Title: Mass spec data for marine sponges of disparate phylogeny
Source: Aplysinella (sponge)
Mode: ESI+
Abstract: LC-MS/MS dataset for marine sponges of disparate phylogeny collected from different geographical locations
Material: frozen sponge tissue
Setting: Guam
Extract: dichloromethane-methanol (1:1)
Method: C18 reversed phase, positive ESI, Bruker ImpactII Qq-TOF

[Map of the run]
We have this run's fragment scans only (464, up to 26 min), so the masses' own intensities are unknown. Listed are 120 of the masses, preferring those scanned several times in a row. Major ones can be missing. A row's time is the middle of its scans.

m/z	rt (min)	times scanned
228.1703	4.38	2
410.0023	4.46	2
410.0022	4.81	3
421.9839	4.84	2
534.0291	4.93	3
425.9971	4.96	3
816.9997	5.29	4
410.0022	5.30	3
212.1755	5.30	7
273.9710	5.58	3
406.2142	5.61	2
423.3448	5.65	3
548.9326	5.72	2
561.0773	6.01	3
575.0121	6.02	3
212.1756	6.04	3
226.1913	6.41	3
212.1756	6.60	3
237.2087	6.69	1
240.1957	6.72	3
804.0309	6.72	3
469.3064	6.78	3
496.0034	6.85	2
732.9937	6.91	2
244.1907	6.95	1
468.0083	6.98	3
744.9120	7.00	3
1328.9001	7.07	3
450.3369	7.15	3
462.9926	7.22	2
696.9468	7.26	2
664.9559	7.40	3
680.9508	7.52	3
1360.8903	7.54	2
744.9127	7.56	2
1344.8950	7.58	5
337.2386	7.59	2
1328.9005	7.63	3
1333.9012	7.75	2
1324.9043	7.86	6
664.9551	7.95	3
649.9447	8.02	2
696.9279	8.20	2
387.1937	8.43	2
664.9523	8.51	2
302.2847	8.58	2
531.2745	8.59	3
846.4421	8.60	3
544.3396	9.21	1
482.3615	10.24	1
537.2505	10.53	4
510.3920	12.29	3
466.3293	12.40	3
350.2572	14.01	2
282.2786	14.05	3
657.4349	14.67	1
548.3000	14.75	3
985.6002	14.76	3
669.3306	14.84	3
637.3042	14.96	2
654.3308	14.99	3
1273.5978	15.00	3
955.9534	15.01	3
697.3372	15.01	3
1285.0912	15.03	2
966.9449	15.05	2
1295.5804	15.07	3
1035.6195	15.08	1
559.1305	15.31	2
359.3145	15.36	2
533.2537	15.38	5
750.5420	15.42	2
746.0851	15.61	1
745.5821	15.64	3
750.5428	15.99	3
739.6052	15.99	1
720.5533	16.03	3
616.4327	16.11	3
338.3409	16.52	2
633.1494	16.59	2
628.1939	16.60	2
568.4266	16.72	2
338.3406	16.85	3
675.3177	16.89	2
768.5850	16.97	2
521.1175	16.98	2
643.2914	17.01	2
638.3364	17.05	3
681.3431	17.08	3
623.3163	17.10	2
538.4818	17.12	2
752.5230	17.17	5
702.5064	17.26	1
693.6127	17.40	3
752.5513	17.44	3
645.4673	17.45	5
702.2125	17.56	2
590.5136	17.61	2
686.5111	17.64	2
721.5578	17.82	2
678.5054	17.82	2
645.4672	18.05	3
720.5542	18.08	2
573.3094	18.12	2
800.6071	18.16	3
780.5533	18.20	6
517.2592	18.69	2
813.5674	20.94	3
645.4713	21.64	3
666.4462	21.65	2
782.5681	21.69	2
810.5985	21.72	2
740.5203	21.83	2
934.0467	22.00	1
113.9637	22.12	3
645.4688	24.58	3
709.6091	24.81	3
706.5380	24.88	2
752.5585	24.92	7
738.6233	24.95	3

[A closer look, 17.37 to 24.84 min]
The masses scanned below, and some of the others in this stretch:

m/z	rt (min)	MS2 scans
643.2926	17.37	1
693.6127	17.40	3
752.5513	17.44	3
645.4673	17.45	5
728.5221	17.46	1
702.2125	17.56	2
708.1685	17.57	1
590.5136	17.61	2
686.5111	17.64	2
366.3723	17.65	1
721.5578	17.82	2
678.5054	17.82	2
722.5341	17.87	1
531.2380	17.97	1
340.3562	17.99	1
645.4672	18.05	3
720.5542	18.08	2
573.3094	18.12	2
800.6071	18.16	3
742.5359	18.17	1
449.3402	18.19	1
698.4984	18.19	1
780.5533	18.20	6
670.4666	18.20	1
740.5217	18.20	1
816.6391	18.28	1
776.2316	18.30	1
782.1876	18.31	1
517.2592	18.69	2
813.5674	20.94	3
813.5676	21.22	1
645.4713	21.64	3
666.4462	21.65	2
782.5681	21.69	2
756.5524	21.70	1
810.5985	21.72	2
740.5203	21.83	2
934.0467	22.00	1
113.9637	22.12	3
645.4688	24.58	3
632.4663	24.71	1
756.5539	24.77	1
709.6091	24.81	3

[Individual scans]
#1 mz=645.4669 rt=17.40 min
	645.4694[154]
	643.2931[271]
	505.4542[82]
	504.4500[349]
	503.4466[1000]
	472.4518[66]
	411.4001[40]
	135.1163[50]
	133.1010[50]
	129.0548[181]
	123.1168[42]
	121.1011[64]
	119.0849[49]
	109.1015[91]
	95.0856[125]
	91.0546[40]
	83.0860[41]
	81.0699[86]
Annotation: Ion formula probably C37H66NaO7+. (p = 0.52).
Annotated peaks: 645.4694: precursor; 411.4001: C30H51+; 135.1163: C10H15+; 133.1010: C10H13+; 129.0548: C6H9O3+; 123.1168: C9H15+; 121.1011: C9H13+; 119.0849: C9H11+; 109.1015: C8H13+; 95.0856: C7H11+; 91.0546: C7H7+; 83.0860: C6H11+; 81.0699: C6H9+

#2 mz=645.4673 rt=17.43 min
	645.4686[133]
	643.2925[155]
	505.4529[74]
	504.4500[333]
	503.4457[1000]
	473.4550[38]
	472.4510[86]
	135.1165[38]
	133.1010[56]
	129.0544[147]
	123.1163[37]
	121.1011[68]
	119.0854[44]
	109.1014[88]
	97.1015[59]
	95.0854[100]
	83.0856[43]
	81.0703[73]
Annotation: Ion formula probably C37H66NaO7+. (p = 0.52).
Annotated peaks: 645.4686: precursor; 133.1010: C10H13+; 129.0544: C6H9O3+; 121.1011: C9H13+; 119.0854: C9H11+; 109.1014: C8H13+; 97.1015: C7H13+; 95.0854: C7H11+; 83.0856: C6H11+; 81.0703: C6H9+

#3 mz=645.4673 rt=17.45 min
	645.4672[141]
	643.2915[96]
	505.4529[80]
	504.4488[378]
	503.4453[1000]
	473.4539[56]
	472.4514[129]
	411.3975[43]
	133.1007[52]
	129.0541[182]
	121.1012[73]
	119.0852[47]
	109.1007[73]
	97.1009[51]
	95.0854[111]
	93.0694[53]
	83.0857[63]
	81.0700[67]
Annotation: Ion formula probably C37H66NaO7+. (p = 0.52).
Annotated peaks: 645.4672: precursor; 133.1007: C10H13+; 129.0541: C6H9O3+; 121.1012: C9H13+; 119.0852: C9H11+; 109.1007: C8H13+; 97.1009: C7H13+; 95.0854: C7H11+; 93.0694: C7H9+; 83.0857: C6H11+; 81.0700: C6H9+

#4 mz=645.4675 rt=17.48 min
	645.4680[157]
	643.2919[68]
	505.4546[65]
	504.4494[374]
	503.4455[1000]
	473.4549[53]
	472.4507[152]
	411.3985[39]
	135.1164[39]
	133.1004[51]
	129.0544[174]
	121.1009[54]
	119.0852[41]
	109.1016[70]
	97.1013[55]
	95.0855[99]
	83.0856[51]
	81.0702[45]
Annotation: Ion formula probably C37H66NaO7+. (p = 0.52).
Annotated peaks: 645.4680: precursor; 133.1004: C10H13+; 129.0544: C6H9O3+; 121.1009: C9H13+; 119.0852: C9H11+; 109.1016: C8H13+; 97.1013: C7H13+; 95.0855: C7H11+; 83.0856: C6H11+; 81.0702: C6H9+

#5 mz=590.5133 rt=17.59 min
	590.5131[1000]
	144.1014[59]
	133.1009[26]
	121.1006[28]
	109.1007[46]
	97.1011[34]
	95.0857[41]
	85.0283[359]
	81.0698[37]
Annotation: Tentative formulas, best first: C37H68NO4+ 0.81. Under C37H68NO4+: fragment formulas: 133.1009 C10H13+, 121.1006 C9H13+, 109.1007 C8H13+, 97.1011 C7H13+, 95.0857 C7H11+, 85.0283 C4H5O2+, 81.0698 C6H9+.

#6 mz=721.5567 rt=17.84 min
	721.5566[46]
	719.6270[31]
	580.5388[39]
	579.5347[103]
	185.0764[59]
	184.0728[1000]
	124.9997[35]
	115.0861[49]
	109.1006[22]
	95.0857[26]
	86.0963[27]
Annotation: Ion formula probably C39H79NO8P+. What was isolated is the M+1 isotope of that ion. (p = 0.72)

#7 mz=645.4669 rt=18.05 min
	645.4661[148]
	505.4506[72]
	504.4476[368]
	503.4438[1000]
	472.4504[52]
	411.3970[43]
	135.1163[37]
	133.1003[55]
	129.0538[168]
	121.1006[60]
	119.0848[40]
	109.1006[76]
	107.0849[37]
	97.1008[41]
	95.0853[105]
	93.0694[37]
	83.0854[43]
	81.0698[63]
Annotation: Ion formula probably C37H66NaO7+. (p = 0.52).
Annotated peaks: 645.4661: precursor; 133.1003: C10H13+; 129.0538: C6H9O3+; 121.1006: C9H13+; 119.0848: C9H11+; 109.1006: C8H13+; 97.1008: C7H13+; 95.0853: C7H11+; 83.0854: C6H11+; 81.0698: C6H9+

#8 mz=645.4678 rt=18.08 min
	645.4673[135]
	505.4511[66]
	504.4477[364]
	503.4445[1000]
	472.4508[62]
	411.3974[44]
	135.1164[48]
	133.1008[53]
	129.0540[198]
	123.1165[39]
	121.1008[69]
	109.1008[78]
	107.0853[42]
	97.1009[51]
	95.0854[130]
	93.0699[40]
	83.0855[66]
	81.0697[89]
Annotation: Ion formula probably C37H66NaO7+. (p = 0.52).
Annotated peaks: 645.4673: precursor; 135.1164: C10H15+; 133.1008: C10H13+; 129.0540: C6H9O3+; 121.1008: C9H13+; 109.1008: C8H13+; 107.0853: C8H11+; 97.1009: C7H13+; 95.0854: C7H11+; 83.0855: C6H11+; 81.0697: C6H9+

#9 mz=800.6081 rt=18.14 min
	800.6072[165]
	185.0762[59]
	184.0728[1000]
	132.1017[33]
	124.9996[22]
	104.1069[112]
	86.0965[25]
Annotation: Ion formula probably C45H87NO8P+.
Annotated peaks: 800.6072: precursor; 184.0728: C5H15NO4P+; 104.1069: C5H14NO+

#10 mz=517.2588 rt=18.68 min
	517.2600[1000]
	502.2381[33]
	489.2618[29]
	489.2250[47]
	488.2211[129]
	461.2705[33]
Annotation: Ion formula probably C33H33N4O2+. (p = 0.69). Class: Tetrapyrroles and derivatives.
Annotated peaks: 517.2600: precursor; 489.2618: C32H33N4O+; 461.2705: C31H33N4+
Possible structures for C33H32N4O2 [M+H]+ (probability): C=Cc1c(C)c2cc3nc4c5c6[nH]c(cc7nc(cc1[nH]2)C(C)=C7CC)c(C)c6C(=O)C5=C(O)CCC4C3C (0.44); other (0.56)

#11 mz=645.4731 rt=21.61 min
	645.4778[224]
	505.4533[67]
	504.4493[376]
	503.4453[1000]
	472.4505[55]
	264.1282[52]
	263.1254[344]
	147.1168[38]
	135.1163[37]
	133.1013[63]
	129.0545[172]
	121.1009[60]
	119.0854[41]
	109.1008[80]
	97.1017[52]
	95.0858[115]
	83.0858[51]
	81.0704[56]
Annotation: Ion formula probably C37H66NaO7+. (p = 0.52).
Annotated peaks: 263.1254: C13H20NaO4+; 133.1013: C10H13+; 129.0545: C6H9O3+; 121.1009: C9H13+; 119.0854: C9H11+; 109.1008: C8H13+; 97.1017: C7H13+; 95.0858: C7H11+; 83.0858: C6H11+; 81.0704: C6H9+

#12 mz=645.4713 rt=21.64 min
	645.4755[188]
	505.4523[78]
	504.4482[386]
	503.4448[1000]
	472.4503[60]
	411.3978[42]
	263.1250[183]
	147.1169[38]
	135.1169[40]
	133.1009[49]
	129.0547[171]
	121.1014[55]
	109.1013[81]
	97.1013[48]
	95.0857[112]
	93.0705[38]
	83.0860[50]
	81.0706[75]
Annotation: Ion formula probably C37H66NaO7+. (p = 0.52).
Annotated peaks: 645.4755: precursor; 263.1250: C13H20NaO4+; 133.1009: C10H13+; 129.0547: C6H9O3+; 121.1014: C9H13+; 109.1013: C8H13+; 97.1013: C7H13+; 95.0857: C7H11+; 83.0860: C6H11+; 81.0706: C6H9+

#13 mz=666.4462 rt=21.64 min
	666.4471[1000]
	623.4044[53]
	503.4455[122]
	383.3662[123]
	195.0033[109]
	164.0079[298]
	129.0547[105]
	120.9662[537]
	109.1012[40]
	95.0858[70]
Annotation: Ion formula probably C35H66NNaO7P+. (p = 0.67).
Annotated peaks: 666.4471: precursor; 623.4044: C33H61NaO7P+; 195.0033: C3H9NaO6P+; 164.0079: C2H8NNaO4P+; 129.0547: C6H9O3+; 109.1012: C8H13+; 95.0858: C7H11+

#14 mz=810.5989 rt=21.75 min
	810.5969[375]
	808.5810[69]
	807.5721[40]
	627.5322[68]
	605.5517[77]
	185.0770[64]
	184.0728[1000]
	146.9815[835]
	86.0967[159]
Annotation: Likely formula C46H84NO8P ([M+H]+, ion C46H85NO8P+). This scan alone may not settle the call. (p = 0.86).
Annotated peaks: 810.5969: precursor; 627.5322: C41H71O4+; 605.5517: C39H73O4+; 184.0728: C5H15NO4P+; 86.0967: C5H12N+

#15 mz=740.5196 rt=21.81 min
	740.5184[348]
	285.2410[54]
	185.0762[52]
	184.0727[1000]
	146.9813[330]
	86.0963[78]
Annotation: Ion formula probably C41H75NO8P+. (p = 0.84). Class: Glycerophospholipids.
Annotated peaks: 740.5184: precursor; 285.2410: C17H33O3+; 184.0727: C5H15NO4P+; 86.0963: C5H12N+

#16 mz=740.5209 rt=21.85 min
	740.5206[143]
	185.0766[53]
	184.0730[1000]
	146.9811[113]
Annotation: Ion formula probably C41H75NO8P+.
Annotated peaks: 740.5206: precursor; 184.0730: C5H15NO4P+

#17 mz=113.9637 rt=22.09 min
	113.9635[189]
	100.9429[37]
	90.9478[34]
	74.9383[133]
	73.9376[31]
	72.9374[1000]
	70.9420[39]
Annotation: Reads as inorganic or metal-containing ion. (p = 0.80)

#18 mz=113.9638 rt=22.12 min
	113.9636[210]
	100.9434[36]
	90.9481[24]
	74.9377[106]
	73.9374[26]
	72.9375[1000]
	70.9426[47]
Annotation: Reads as inorganic or metal-containing ion. (p = 0.80)

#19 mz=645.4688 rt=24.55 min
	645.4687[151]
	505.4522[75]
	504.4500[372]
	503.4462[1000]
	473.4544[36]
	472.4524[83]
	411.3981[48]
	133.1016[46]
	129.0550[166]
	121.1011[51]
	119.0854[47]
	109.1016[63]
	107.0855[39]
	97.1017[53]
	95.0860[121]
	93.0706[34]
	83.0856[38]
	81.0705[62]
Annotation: Ion formula probably C37H66NaO7+. (p = 0.52).
Annotated peaks: 645.4687: precursor; 133.1016: C10H13+; 129.0550: C6H9O3+; 121.1011: C9H13+; 119.0854: C9H11+; 109.1016: C8H13+; 97.1017: C7H13+; 95.0860: C7H11+; 81.0705: C6H9+

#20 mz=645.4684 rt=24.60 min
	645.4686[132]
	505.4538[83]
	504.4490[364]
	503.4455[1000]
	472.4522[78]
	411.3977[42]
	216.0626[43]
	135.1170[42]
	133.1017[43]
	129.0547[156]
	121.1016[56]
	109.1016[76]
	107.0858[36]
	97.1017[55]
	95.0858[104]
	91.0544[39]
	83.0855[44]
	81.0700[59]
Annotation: Ion formula probably C37H66NaO7+. (p = 0.52).
Annotated peaks: 645.4686: precursor; 135.1170: C10H15+; 133.1017: C10H13+; 129.0547: C6H9O3+; 121.1016: C9H13+; 109.1016: C8H13+; 97.1017: C7H13+; 95.0858: C7H11+; 83.0855: C6H11+; 81.0700: C6H9+

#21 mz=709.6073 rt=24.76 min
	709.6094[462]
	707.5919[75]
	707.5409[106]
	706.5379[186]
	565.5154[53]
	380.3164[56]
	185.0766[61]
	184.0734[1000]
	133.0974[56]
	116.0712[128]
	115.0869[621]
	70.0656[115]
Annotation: Fragments with one fitting formula: 116.0712 C5H10NO2+, 115.0869 C5H11N2O+, 70.0656 C4H8N+.

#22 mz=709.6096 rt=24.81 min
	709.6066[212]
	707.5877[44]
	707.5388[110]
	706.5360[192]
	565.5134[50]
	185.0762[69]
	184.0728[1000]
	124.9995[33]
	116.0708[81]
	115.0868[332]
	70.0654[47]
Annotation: Fragments with one fitting formula: 116.0708 C5H10NO2+, 115.0868 C5H11N2O+.

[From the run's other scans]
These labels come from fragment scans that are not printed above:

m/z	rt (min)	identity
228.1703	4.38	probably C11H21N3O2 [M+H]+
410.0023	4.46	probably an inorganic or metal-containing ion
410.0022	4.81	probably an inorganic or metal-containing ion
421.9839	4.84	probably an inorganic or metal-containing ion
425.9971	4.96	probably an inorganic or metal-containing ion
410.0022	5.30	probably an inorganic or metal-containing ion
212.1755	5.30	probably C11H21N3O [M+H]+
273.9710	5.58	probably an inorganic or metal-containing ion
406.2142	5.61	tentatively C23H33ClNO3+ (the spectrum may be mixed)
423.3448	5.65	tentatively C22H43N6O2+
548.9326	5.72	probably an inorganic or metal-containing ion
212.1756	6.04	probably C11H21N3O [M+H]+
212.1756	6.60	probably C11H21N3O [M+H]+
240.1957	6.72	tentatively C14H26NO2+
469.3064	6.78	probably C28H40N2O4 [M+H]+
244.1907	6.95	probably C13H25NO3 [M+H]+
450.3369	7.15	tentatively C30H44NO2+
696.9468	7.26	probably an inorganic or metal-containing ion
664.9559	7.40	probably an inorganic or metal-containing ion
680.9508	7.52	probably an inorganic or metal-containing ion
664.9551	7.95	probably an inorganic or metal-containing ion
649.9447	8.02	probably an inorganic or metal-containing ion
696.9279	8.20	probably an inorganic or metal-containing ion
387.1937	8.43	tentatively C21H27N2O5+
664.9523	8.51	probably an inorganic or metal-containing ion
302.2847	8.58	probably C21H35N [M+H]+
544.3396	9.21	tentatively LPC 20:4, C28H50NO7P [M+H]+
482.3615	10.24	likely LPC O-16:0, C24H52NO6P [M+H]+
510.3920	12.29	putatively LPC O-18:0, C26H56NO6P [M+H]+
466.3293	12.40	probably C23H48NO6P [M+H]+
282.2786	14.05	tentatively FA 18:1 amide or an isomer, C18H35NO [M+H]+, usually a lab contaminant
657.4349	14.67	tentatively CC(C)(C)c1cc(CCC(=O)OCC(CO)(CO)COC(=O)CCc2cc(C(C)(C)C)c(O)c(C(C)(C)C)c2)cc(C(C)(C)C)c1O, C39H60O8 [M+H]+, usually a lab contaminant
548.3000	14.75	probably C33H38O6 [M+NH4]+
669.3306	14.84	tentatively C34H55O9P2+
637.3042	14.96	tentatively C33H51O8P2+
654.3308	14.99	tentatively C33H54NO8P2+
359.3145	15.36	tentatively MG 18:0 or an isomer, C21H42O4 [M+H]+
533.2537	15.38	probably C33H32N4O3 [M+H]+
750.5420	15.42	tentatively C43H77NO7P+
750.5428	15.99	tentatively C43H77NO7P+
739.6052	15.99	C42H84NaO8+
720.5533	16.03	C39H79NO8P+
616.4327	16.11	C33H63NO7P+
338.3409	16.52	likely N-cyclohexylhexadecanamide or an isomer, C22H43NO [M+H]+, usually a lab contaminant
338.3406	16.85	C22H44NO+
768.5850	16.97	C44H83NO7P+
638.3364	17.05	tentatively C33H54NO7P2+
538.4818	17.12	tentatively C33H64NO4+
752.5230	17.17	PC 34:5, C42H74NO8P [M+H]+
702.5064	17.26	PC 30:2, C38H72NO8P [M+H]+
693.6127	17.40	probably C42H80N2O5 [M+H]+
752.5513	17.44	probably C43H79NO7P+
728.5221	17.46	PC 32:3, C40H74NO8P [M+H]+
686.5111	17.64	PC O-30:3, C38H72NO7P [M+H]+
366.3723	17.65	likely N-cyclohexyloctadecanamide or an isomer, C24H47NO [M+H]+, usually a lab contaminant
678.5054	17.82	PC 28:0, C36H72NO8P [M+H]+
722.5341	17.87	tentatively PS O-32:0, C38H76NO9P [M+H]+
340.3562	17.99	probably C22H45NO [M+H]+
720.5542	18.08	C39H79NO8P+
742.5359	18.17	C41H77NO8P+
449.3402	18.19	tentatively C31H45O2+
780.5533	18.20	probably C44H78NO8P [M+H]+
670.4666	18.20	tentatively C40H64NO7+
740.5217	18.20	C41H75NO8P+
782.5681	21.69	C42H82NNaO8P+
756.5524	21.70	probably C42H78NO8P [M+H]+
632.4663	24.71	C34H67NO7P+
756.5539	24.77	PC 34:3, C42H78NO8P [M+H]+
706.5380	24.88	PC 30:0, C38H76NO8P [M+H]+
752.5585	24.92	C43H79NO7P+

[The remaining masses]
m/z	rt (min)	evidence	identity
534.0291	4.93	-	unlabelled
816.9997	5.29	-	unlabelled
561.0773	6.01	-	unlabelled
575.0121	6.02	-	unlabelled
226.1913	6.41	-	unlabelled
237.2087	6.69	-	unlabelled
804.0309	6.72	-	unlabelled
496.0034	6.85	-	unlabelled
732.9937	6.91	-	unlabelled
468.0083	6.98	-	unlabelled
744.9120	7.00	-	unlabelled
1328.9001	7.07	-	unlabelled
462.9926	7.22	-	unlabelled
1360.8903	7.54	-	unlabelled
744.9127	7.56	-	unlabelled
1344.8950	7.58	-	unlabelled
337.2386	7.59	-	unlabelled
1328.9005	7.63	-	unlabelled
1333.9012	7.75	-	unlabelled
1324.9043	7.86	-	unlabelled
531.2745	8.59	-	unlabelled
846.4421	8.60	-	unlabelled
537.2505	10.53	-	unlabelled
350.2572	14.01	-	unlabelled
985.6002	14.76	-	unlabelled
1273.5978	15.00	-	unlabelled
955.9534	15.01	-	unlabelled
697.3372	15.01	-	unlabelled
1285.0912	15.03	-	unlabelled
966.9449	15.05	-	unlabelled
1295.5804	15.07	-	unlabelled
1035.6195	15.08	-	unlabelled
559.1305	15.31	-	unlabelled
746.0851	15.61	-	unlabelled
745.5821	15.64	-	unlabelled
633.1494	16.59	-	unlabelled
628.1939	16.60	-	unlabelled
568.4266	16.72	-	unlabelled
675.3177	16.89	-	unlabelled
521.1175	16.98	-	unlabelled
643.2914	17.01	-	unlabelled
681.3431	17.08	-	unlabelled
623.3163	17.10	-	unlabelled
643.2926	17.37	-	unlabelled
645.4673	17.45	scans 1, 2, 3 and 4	tentatively C37H66NaO7+
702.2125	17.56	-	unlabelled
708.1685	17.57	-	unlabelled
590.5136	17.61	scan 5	unlabelled
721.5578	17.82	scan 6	perhaps an isotope peak of C39H79NO8P+
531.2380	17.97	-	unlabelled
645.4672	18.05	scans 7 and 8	tentatively C37H66NaO7+
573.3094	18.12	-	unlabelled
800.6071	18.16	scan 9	tentatively C45H87NO8P+
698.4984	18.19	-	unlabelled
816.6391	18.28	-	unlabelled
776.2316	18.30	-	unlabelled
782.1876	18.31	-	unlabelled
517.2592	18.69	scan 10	tentatively C33H33N4O2+
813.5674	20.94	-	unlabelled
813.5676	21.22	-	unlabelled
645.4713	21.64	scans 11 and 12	tentatively C37H66NaO7+
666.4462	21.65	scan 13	tentatively C35H66NNaO7P+
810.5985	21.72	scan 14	probably C46H84NO8P [M+H]+
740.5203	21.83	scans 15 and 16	tentatively C41H75NO8P+
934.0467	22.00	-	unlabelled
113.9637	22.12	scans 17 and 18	probably an inorganic or metal-containing ion
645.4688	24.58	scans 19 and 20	tentatively C37H66NaO7+
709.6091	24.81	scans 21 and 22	unlabelled
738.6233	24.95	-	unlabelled